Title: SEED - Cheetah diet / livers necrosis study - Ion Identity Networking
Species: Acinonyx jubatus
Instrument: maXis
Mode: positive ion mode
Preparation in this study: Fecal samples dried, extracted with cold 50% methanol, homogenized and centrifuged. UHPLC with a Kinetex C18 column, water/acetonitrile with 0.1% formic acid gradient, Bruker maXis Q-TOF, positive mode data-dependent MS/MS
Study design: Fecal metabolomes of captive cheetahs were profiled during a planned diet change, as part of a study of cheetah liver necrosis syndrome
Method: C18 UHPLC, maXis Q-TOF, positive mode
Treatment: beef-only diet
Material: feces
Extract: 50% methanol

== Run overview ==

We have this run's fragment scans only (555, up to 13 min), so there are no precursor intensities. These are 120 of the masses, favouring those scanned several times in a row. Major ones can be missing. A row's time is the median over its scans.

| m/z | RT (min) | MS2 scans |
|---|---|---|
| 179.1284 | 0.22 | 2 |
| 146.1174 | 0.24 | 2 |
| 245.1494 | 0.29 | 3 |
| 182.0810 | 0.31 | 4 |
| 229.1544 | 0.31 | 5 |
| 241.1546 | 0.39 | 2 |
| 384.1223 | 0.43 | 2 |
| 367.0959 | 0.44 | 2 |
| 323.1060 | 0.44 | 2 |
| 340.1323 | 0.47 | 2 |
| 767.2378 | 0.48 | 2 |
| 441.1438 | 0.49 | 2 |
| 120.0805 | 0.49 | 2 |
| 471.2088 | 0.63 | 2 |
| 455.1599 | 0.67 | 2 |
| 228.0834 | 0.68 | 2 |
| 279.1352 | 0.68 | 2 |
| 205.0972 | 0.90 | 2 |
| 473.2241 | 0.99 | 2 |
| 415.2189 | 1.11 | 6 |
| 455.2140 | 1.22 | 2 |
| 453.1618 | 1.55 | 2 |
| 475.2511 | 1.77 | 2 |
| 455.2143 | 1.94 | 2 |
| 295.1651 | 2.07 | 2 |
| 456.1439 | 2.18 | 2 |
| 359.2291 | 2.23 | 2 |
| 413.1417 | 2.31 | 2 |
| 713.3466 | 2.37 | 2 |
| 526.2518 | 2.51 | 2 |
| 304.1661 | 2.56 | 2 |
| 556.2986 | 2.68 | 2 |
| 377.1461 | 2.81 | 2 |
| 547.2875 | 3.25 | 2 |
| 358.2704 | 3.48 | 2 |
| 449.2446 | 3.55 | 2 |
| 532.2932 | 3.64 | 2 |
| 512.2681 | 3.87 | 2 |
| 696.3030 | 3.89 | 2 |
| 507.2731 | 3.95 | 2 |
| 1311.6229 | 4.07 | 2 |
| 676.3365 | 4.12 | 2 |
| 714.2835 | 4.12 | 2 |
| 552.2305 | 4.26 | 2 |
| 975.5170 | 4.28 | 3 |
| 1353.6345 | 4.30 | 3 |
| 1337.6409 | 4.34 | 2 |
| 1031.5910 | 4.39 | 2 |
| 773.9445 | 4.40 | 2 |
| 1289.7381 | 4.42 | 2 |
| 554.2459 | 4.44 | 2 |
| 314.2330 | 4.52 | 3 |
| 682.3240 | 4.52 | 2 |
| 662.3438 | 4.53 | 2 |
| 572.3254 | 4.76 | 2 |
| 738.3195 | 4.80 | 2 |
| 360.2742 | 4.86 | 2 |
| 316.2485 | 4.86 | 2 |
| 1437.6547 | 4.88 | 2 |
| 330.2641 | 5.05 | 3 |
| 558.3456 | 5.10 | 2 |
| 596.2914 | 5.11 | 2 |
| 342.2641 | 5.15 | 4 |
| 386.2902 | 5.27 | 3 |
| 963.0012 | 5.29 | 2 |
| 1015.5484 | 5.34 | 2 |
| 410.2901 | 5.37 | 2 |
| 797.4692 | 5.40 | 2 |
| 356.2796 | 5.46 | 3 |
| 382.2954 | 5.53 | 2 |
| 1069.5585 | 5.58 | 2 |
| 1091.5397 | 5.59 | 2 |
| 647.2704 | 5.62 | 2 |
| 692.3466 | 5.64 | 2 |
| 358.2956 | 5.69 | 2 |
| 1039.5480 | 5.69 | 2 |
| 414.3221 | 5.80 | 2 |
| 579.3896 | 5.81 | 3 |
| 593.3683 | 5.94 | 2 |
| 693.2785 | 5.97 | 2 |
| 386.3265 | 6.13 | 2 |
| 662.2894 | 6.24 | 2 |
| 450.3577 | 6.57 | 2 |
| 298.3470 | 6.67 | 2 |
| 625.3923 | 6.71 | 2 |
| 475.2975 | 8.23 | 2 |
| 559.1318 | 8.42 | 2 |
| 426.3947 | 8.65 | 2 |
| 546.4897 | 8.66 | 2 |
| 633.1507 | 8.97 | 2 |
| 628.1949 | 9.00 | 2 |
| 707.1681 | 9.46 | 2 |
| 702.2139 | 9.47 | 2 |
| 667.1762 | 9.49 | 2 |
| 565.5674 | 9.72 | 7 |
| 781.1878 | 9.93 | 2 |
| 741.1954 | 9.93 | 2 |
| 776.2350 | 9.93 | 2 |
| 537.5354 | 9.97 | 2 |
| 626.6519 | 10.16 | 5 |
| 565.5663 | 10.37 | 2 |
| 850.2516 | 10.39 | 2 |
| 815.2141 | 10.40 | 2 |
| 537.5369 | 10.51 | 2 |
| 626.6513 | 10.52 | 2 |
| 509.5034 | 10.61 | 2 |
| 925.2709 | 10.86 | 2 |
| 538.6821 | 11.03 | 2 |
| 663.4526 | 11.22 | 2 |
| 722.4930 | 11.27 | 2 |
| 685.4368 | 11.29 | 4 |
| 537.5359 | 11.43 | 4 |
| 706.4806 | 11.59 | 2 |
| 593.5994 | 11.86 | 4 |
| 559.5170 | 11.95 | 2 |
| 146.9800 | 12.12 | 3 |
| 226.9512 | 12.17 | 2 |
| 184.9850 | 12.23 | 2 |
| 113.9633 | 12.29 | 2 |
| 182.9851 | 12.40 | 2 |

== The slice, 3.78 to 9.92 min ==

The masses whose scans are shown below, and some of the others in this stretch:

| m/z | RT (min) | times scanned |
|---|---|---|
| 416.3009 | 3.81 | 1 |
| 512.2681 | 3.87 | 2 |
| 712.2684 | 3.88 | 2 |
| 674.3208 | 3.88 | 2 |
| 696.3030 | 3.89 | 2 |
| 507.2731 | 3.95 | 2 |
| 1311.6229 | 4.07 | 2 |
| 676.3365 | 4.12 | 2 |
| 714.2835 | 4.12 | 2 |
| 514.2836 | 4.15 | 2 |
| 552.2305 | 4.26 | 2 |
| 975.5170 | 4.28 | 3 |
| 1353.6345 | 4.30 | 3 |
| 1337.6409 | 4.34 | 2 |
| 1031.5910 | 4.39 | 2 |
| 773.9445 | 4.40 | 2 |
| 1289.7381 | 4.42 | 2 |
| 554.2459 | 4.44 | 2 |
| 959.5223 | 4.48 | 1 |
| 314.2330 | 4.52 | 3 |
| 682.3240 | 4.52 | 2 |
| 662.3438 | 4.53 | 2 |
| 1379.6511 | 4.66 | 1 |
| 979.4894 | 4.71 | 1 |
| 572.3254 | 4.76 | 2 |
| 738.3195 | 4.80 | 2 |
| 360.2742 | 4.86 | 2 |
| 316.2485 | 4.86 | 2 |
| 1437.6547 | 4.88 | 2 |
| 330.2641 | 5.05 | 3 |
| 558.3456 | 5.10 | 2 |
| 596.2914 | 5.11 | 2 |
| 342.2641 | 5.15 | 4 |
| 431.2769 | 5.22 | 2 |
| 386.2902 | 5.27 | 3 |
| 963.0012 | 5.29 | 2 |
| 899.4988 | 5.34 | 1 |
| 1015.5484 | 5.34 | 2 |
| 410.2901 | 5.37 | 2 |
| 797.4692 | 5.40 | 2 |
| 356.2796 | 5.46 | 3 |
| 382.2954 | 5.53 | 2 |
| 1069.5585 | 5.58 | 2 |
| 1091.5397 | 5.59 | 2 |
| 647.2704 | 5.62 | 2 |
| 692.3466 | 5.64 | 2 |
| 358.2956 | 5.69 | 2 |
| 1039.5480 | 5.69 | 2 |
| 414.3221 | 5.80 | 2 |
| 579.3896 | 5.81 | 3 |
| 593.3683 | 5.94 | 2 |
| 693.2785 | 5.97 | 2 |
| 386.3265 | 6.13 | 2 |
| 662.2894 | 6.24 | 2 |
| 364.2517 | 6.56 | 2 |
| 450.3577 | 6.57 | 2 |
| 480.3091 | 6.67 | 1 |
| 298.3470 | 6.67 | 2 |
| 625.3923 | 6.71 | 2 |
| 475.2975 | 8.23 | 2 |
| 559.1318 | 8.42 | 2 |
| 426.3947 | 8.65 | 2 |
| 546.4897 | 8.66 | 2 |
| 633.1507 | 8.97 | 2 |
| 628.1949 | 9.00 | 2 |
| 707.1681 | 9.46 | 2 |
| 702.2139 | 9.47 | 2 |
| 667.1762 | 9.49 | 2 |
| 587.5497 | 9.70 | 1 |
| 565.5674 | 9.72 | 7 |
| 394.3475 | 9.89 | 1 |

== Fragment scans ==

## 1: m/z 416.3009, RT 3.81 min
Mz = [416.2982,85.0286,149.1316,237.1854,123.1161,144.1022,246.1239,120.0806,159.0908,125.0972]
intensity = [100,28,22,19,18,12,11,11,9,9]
Ion formula probably C22H42NO6+.

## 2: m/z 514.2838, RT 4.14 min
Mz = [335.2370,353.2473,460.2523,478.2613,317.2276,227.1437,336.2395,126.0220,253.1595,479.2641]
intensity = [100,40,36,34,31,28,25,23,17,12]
[M+H]+ of C26H43NO7S, probably 7-oxo-taurodeoxycholate, CC(CCC(=O)NCCS(=O)(=O)O)C1CCC2C3C(=O)CC4CC(O)CCC4(C)C3CC(O)C12C. Confidence 0.70.
Assigned peaks: 478.2613: C26H40NO5S+ (2 H2O lost) | 460.2523: C26H38NO4S+ (3 H2O lost) | 353.2473: C24H33O2+ | 335.2370: C24H31O+ | 253.1595: C18H21O+ | 227.1437: C16H19O+ | 126.0220: C2H8NO3S+
Chance of each structure for C26H43NO7S [M+H]+: 7-oxo-taurodeoxycholate, CC(CCC(=O)NCCS(=O)(=O)O)C1CCC2C3C(=O)CC4CC(O)CCC4(C)C3CC(O)C12C, p=70% | other, p=30%

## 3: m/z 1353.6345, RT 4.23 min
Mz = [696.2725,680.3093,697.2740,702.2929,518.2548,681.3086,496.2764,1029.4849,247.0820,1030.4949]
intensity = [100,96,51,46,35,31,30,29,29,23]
Ion formula probably C63H101O31+. A better scan would help confirm this. Much of the strong signal is not assigned to this ion.

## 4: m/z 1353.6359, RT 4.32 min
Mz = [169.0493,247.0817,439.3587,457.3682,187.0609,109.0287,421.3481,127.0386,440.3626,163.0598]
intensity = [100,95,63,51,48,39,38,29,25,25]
Ion formula probably C63H101O31+. Confidence 0.89. Class: Organooxygen compounds.
Assigned peaks: 457.3682: C30H49O3+ | 247.0817: C10H15O7+ | 187.0609: C8H11O5+ | 169.0493: C8H9O4+ | 163.0598: C6H11O5+ | 127.0386: C6H7O3+ | 109.0287: C6H5O2+

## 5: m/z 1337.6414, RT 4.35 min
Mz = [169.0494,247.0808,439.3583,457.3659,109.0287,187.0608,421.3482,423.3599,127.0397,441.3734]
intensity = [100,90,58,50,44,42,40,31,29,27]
Ion C63H101O30+, likely [M+H]+ of C63H100O30; structure open. Confidence 0.85.
Assigned peaks: 457.3659: C30H49O3+ | 441.3734: C30H49O2+ | 439.3583: C30H47O2+ | 247.0808: C10H15O7+ | 187.0608: C8H11O5+ | 169.0494: C8H9O4+ | 127.0397: C6H7O3+ | 109.0287: C6H5O2+

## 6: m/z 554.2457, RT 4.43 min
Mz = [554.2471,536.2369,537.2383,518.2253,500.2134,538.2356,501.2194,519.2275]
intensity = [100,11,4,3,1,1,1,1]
Neutral losses: 2 H2O to 518.2253, 3 H2O to 500.2134.

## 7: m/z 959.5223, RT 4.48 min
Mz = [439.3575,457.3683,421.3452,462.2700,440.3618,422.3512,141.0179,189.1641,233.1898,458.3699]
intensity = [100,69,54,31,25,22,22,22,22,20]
Ion C48H79O19+, likely [M+H]+ of C48H78O19; structure open. Confidence 0.88.
Assigned peaks: 457.3683: C30H49O3+ | 439.3575: C30H47O2+ | 421.3452: C30H45O+ | 233.1898: C16H25O+ | 189.1641: C14H21+ | 141.0179: C6H5O4+
Chance of each structure for C48H78O19 [M+H]+: CC1OC(OC2C(OC3C(OC4CCC5(C)C(CCC6(C)C5CC=C5C7CC(C)(CO)CC(O)C7(C)CCC56C)C4(C)CO)OC(C(=O)O)C(O)C3O)OC(CO)C(O)C2O)C(O)C(O)C1O, p=15% | soyasaponin A3, CC1OC(OC2C(OC3C(OC4CCC5(C)C(CCC6(C)C5CC=C5C7CC(C)(C)C(O)C(O)C7(C)CCC56C)C4(C)CO)OC(C(=O)O)C(O)C3O)OC(CO)C(O)C2O)C(O)C(O)C1O, p=8% | other, p=77%

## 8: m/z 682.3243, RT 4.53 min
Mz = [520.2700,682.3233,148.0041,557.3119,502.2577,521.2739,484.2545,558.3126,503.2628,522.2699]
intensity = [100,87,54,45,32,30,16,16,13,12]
Ion C32H53NNaO11S+, likely [M+Na]+ of C32H53NO11S; structure open. Confidence 0.89.
Assigned peaks: 682.3233: C32H53NNaO11S+ precursor | 520.2700: C26H43NNaO6S+ | 484.2545: C24H38NO9+ | 148.0041: C2H7NNaO3S+
Chance of each structure for C32H53NO11S [M+Na]+: CC(CCC(=O)NCCS(=O)(=O)O)C1CCC2C3C(=O)CC4CC(OC5OC(CO)C(O)C(O)C5O)CCC4(C)C3CCC12C (in silico), p=14% | CC(CCC(=O)NCCS(=O)(=O)O)C1CCC2C3C(OC4OC(CO)C(O)C(O)C4O)CC4CC(=O)CCC4(C)C3CCC12C (in silico), p=4% | other, p=82%

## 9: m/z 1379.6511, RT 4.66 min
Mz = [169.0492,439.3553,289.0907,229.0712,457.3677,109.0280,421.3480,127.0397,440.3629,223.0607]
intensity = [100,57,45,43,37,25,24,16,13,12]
Ion formula probably C65H103O31+. Confidence 0.69.
Assigned peaks: 457.3677: C30H49O3+ | 439.3553: C30H47O2+ | 289.0907: C12H17O8+ | 229.0712: C10H13O6+ | 223.0607: C11H11O5+ | 169.0492: C8H9O4+ | 127.0397: C6H7O3+ | 109.0280: C6H5O2+

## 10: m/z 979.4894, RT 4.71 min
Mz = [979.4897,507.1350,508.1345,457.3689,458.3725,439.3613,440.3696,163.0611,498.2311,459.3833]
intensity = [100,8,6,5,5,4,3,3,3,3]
Ion formula probably C48H76NaO19+. This ion alone may not settle the call. Confidence 0.70.
Assigned peaks: 979.4897: C48H76NaO19+ precursor | 459.3833: C30H51O3+ | 457.3689: C30H49O3+

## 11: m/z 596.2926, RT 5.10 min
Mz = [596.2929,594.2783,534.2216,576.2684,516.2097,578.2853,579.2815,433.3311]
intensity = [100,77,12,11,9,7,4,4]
Candidate ion formulas, none certain: C30H43N3NaO8+ 0.13.

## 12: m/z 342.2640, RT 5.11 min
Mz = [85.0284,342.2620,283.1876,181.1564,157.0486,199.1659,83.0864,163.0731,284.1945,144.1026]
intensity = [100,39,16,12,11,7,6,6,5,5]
Composition C19H36NO4+; not identified further. A better scan would help confirm this. Confidence 0.98.
Assigned peaks: 342.2620: C19H36NO4+ precursor | 157.0486: C7H9O4+ | 144.1026: C7H14NO2+ | 85.0284: C4H5O2+ | 83.0864: C6H11+

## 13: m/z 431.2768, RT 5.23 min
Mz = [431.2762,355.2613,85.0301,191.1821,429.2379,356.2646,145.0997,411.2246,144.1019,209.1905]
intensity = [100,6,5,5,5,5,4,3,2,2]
Ion formula probably C24H40NaO5+.

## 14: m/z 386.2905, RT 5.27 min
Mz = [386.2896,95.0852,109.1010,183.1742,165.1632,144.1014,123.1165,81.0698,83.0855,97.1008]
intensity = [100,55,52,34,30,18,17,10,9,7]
Ion C21H40NO5+, likely [M+H]+ of C21H39NO5; structure open. Confidence 0.85.
Assigned peaks: 386.2896: C21H40NO5+ precursor | 183.1742: C12H23O+ | 165.1632: C12H21+ | 144.1014: C7H14NO2+ | 123.1165: C9H15+ | 109.1010: C8H13+ | 97.1008: C7H13+ | 95.0852: C7H11+ | 83.0855: C6H11+ | 81.0698: C6H9+

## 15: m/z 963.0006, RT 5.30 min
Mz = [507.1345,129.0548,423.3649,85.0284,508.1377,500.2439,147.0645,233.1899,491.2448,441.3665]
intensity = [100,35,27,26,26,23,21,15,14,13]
Fragments with one fitting formula: 129.0548 C6H9O3+, 85.0284 C4H5O2+.

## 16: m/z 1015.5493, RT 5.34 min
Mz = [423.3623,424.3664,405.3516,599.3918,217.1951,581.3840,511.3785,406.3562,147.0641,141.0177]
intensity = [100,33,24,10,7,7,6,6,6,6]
Ion C51H83O20+, likely [M+H]+ of C51H82O20; structure open. Confidence 0.90.
Assigned peaks: 599.3918: C36H55O7+ | 581.3840: C36H53O6+ | 511.3785: C33H51O4+ | 423.3623: C30H47O+ | 405.3516: C30H45+ | 217.1951: C16H25+ | 147.0641: C6H11O4+ | 141.0177: C6H5O4+

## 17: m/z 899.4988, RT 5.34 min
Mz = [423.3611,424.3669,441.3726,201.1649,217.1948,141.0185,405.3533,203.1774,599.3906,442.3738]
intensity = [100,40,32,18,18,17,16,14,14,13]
Fragments with one fitting formula: 141.0185 C6H5O4+.

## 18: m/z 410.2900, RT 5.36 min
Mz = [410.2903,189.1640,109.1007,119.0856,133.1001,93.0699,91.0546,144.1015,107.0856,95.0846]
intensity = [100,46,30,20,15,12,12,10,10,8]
Ion C23H40NO5+, likely [M+H]+ of C23H39NO5; structure open. Confidence 0.83.
Assigned peaks: 410.2903: C23H40NO5+ precursor | 189.1640: C14H21+ | 144.1015: C7H14NO2+ | 133.1001: C10H13+ | 119.0856: C9H11+ | 109.1007: C8H13+ | 107.0856: C8H11+ | 95.0846: C7H11+ | 93.0699: C7H9+ | 91.0546: C7H7+

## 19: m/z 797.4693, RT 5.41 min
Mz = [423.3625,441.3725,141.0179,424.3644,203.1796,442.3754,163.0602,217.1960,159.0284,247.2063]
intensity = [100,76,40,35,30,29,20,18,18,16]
[M+H]+ of C42H68O14; a weak lead is Soyasaponin III, CC1(C)CC(O)C2(C)CCC3(C)C(=CCC4C5(C)CCC(OC6OC(C(=O)O)C(O)C(O)C6OC6OC(CO)C(O)C(O)C6O)C(C)(CO)C5CCC43C)C2C1 or something close to it. Confidence 0.69.
Assigned peaks: 441.3725: C30H49O2+ | 423.3625: C30H47O+ | 247.2063: C17H27O+ | 203.1796: C15H23+ | 163.0602: C6H11O5+ | 159.0284: C6H7O5+ | 141.0179: C6H5O4+

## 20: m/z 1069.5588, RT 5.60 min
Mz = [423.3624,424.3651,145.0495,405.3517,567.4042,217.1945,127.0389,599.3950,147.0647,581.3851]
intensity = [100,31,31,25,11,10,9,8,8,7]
Likely Soyasaponin bg, CC1=C(O)C(=O)CC(OC2CC(C)(C)CC3C4=CCC5C6(C)CCC(OC7OC(C(=O)O)C(O)C(O)C7OC7OC(CO)C(O)C(O)C7OC7OC(C)C(O)C(O)C7O)C(C)(CO)C6CCC5(C)C4(C)CCC23C)O1 or a close isomer (C54H84O21, [M+H]+). Confidence 0.72.
Assigned peaks: 599.3950: C36H55O7+ | 423.3624: C30H47O+ | 405.3517: C30H45+ | 217.1945: C16H25+ | 147.0647: C6H11O4+ | 145.0495: C6H9O4+ | 127.0389: C6H7O3+

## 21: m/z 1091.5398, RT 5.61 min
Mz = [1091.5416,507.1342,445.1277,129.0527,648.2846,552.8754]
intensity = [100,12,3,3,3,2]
Elutes with scan 20, and the two masses fit one molecule, C54H84O21, as [M+H]+ there and [M+Na]+ here. Likely Soyasaponin bg, CC1=C(O)C(=O)CC(OC2CC(C)(C)CC3C4=CCC5C6(C)CCC(OC7OC(C(=O)O)C(O)C(O)C7OC7OC(CO)C(O)C(O)C7OC7OC(C)C(O)C(O)C7O)C(C)(CO)C6CCC5(C)C4(C)CCC23C)O1 or a close isomer (C54H84O21, [M+Na]+). Confidence 0.89.
Assigned peaks: 1091.5416: C54H84NaO21+ precursor | 445.1277: C26H21O7+ | 129.0527: C4H10NaO3+

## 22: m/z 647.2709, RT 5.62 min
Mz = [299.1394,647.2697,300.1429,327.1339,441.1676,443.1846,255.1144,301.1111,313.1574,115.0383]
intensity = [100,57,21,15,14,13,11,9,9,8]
Fragments with one fitting formula: 115.0383 C5H7O3+.

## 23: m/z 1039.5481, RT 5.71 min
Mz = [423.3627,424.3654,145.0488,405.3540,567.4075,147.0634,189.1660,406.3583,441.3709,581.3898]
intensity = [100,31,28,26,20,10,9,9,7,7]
[M+H]+ of C53H82O20; a weak lead is 3-Rha(1-2)Ara(1-2)GluA-22-DDMP Soyasaponenol B (NMR), CC1=C(O)C(=O)CC(OC2CC(C)(C)CC3C4=CCC5C6(C)CCC(OC7OC(C(=O)O)C(O)C(O)C7OC7OCC(O)C(O)C7OC7OC(C)C(O)C(O)C7O)C(C)(CO)C6CCC5(C)C4(C)CCC23C)O1 or something close to it. This ion alone may not settle the call. Confidence 0.51.
Assigned peaks: 581.3898: C29H57O11+ | 441.3709: C30H49O2+ | 423.3627: C30H47O+ | 145.0488: C6H9O4+

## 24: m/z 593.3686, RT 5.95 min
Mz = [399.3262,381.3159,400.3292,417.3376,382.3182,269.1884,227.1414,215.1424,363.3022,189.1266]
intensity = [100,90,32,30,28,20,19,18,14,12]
Ion C33H53O9+, likely [M+H]+ of C33H52O9; structure open. Confidence 0.74.
Assigned peaks: 417.3376: C27H45O3+ | 399.3262: C27H43O2+ | 381.3159: C27H41O+ | 215.1424: C15H19O+ | 189.1266: C13H17O+

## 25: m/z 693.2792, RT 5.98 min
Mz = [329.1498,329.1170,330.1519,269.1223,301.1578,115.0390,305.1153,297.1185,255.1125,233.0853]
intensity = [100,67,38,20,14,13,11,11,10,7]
Candidate ion formulas, none certain: C38H42N2NaO9+ 0.09. Fragments with one fitting formula: 115.0390 C5H7O3+.

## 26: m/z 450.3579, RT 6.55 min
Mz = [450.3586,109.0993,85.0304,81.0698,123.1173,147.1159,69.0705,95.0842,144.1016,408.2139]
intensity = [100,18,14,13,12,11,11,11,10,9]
Composition C27H48NO4+; not identified further. A better scan would help confirm this.

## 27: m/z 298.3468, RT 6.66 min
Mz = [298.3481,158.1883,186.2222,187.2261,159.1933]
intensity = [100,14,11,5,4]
Ion formula probably C20H44N+. A better scan would help confirm this.

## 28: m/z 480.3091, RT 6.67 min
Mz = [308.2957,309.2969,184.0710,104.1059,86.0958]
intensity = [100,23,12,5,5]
[M+H]+ of C23H46NO7P; a weak lead is GP-NAE 18:1, CCCCCCCCC=CCCCCCCCC(=O)NCCOP(=O)(O)OCC(O)CO or something close to it. Confidence 0.61.
Assigned peaks: 308.2957: C20H38NO+ | 86.0958: C5H12N+

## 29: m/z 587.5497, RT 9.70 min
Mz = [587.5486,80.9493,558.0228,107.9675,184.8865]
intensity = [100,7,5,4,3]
Composition C36H72N2NaO2+; not identified further. This ion alone may not settle the call.

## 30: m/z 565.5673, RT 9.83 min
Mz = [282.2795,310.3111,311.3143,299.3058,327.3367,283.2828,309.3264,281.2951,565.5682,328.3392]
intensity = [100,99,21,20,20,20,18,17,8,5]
Likely N-[2-(hexadecanoylamino)ethyl]octadecanamide, CCCCCCCCCCCCCCCCCC(=O)NCCNC(=O)CCCCCCCCCCCCCCC or a close isomer (C36H72N2O2, [M+H]+). Confidence 0.73.
Assigned peaks: 565.5682: C36H73N2O2+ precursor | 327.3367: C20H43N2O+ | 310.3111: C20H40NO+ | 309.3264: C20H41N2+ | 299.3058: C18H39N2O+ | 282.2795: C18H36NO+ | 281.2951: C18H37N2+

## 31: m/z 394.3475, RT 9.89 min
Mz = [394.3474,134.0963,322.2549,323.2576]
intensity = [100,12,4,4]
Likely DODPA, CC(C)(C)CC(C)(C)c1ccc(Nc2ccc(C(C)(C)CC(C)(C)C)cc2)cc1 or a close isomer (C28H43N, [M+H]+). A better scan would help confirm this. Confidence 0.76.
Assigned peaks: 394.3474: C28H44N+ precursor | 134.0963: C9H12N+
Chance of each structure for C28H43N [M+H]+: DODPA, CC(C)(C)CC(C)(C)c1ccc(Nc2ccc(C(C)(C)CC(C)(C)C)cc2)cc1, p=43% | CCCCCC(C)(C)c1ccc(Nc2ccc(C(C)(C)CCCCC)cc2)cc1, p=12% | CCC(C)(C)C(C)(C)c1ccc(Nc2ccc(C(C)(C)C(C)(C)CC)cc2)cc1, p=4% | CCCC(C)C(C)(C)c1ccc(Nc2ccc(C(C)(C)C(C)CCC)cc2)cc1, p=3% | other, p=38%

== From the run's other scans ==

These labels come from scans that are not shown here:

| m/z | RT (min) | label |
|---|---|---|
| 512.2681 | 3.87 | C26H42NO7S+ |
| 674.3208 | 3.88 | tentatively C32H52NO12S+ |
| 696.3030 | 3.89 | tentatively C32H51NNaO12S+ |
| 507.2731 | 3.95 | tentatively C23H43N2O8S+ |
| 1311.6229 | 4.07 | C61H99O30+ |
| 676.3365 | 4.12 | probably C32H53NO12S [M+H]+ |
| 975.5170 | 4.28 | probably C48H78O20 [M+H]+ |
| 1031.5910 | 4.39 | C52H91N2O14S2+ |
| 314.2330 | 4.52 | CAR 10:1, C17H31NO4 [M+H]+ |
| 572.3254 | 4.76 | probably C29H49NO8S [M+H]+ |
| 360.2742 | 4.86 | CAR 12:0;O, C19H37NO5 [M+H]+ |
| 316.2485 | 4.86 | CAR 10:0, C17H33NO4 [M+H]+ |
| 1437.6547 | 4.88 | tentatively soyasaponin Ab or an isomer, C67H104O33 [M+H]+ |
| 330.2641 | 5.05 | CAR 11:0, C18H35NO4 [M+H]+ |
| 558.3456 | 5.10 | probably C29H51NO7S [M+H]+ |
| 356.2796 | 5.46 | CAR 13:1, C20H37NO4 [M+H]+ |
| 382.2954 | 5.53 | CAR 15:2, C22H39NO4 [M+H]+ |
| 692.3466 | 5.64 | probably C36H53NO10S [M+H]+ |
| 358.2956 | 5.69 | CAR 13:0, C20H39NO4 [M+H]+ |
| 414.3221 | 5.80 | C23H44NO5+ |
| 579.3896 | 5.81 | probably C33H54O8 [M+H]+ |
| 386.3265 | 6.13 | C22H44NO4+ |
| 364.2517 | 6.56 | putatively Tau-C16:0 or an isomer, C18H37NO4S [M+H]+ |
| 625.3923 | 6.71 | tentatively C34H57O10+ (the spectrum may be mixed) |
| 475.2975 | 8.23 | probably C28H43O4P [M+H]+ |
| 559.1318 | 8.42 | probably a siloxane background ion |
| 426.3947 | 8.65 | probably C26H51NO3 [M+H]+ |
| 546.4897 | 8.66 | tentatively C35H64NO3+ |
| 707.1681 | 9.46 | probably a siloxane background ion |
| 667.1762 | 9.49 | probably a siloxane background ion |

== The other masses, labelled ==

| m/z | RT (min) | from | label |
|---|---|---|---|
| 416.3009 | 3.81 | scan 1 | tentatively C22H42NO6+ |
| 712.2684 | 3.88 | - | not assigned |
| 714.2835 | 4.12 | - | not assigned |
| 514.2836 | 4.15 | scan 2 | likely 7-oxo-taurodeoxycholate, C26H43NO7S [M+H]+ |
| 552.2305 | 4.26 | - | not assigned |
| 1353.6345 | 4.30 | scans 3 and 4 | tentatively C63H101O31+ (the spectrum may be mixed) |
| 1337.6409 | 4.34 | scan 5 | probably C63H100O30 [M+H]+ |
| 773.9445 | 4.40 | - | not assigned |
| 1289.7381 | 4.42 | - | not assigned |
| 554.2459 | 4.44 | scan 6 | not assigned |
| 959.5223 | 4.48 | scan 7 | probably C48H78O19 [M+H]+ |
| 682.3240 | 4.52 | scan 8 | probably C32H53NO11S [M+Na]+ |
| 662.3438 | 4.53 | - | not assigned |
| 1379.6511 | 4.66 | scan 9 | tentatively C65H103O31+ |
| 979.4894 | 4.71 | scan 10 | tentatively C48H76NaO19+ |
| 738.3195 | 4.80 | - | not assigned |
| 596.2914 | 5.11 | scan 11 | not assigned |
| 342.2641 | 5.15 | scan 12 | probably C19H36NO4+ |
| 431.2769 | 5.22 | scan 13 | tentatively C24H40NaO5+ |
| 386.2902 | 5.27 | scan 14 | probably C21H39NO5 [M+H]+ |
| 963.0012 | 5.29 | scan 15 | not assigned |
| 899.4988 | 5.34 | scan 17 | not assigned |
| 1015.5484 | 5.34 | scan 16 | probably C51H82O20 [M+H]+ |
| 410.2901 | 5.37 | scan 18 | probably C23H39NO5 [M+H]+ |
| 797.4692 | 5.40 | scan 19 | tentatively Soyasaponin III or an isomer, C42H68O14 [M+H]+ |
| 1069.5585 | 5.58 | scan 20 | likely Soyasaponin bg or an isomer, C54H84O21 [M+H]+ |
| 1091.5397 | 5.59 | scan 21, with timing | probably [M+Na]+ of the molecule that gives 1069.5585 (likely Soyasaponin bg or an isomer) |
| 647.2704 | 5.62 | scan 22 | not assigned |
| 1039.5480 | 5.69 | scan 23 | tentatively 3-Rha(1-2)Ara(1-2)GluA-22-DDMP Soyasaponenol B (NMR) or an isomer, C53H82O20 [M+H]+ |
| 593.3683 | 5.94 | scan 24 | probably C33H52O9 [M+H]+ |
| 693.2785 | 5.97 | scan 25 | not assigned |
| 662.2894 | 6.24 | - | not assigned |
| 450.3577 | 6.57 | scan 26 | probably C27H48NO4+ |
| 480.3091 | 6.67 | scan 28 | tentatively GP-NAE 18:1 or an isomer, C23H46NO7P [M+H]+ |
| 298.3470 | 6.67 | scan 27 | tentatively C20H44N+ |
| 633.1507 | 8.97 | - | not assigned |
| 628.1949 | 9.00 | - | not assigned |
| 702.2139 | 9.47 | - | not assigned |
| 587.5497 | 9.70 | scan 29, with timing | probably [M+Na]+ of the molecule that gives 565.5674 (likely N-[2-(hexadecanoylamino)ethyl]octadecanamide or an isomer), usually a lab contaminant |
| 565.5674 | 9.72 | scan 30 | likely N-[2-(hexadecanoylamino)ethyl]octadecanamide or an isomer, C36H72N2O2 [M+H]+, usually a lab contaminant |
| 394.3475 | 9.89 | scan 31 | likely DODPA or an isomer, C28H43N [M+H]+, usually a lab contaminant |

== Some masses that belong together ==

- At 5.58 min, 2 masses probably come from one molecule, likely Soyasaponin bg or an isomer (C54H84O21): 1069.5585 [M+H]+ and 1091.5397 [M+Na]+.
- At 9.72 min, 2 masses probably come from one molecule, likely N-[2-(hexadecanoylamino)ethyl]octadecanamide or an isomer (C36H72N2O2), usually a lab contaminant: 565.5674 [M+H]+ and 587.5497 [M+Na]+.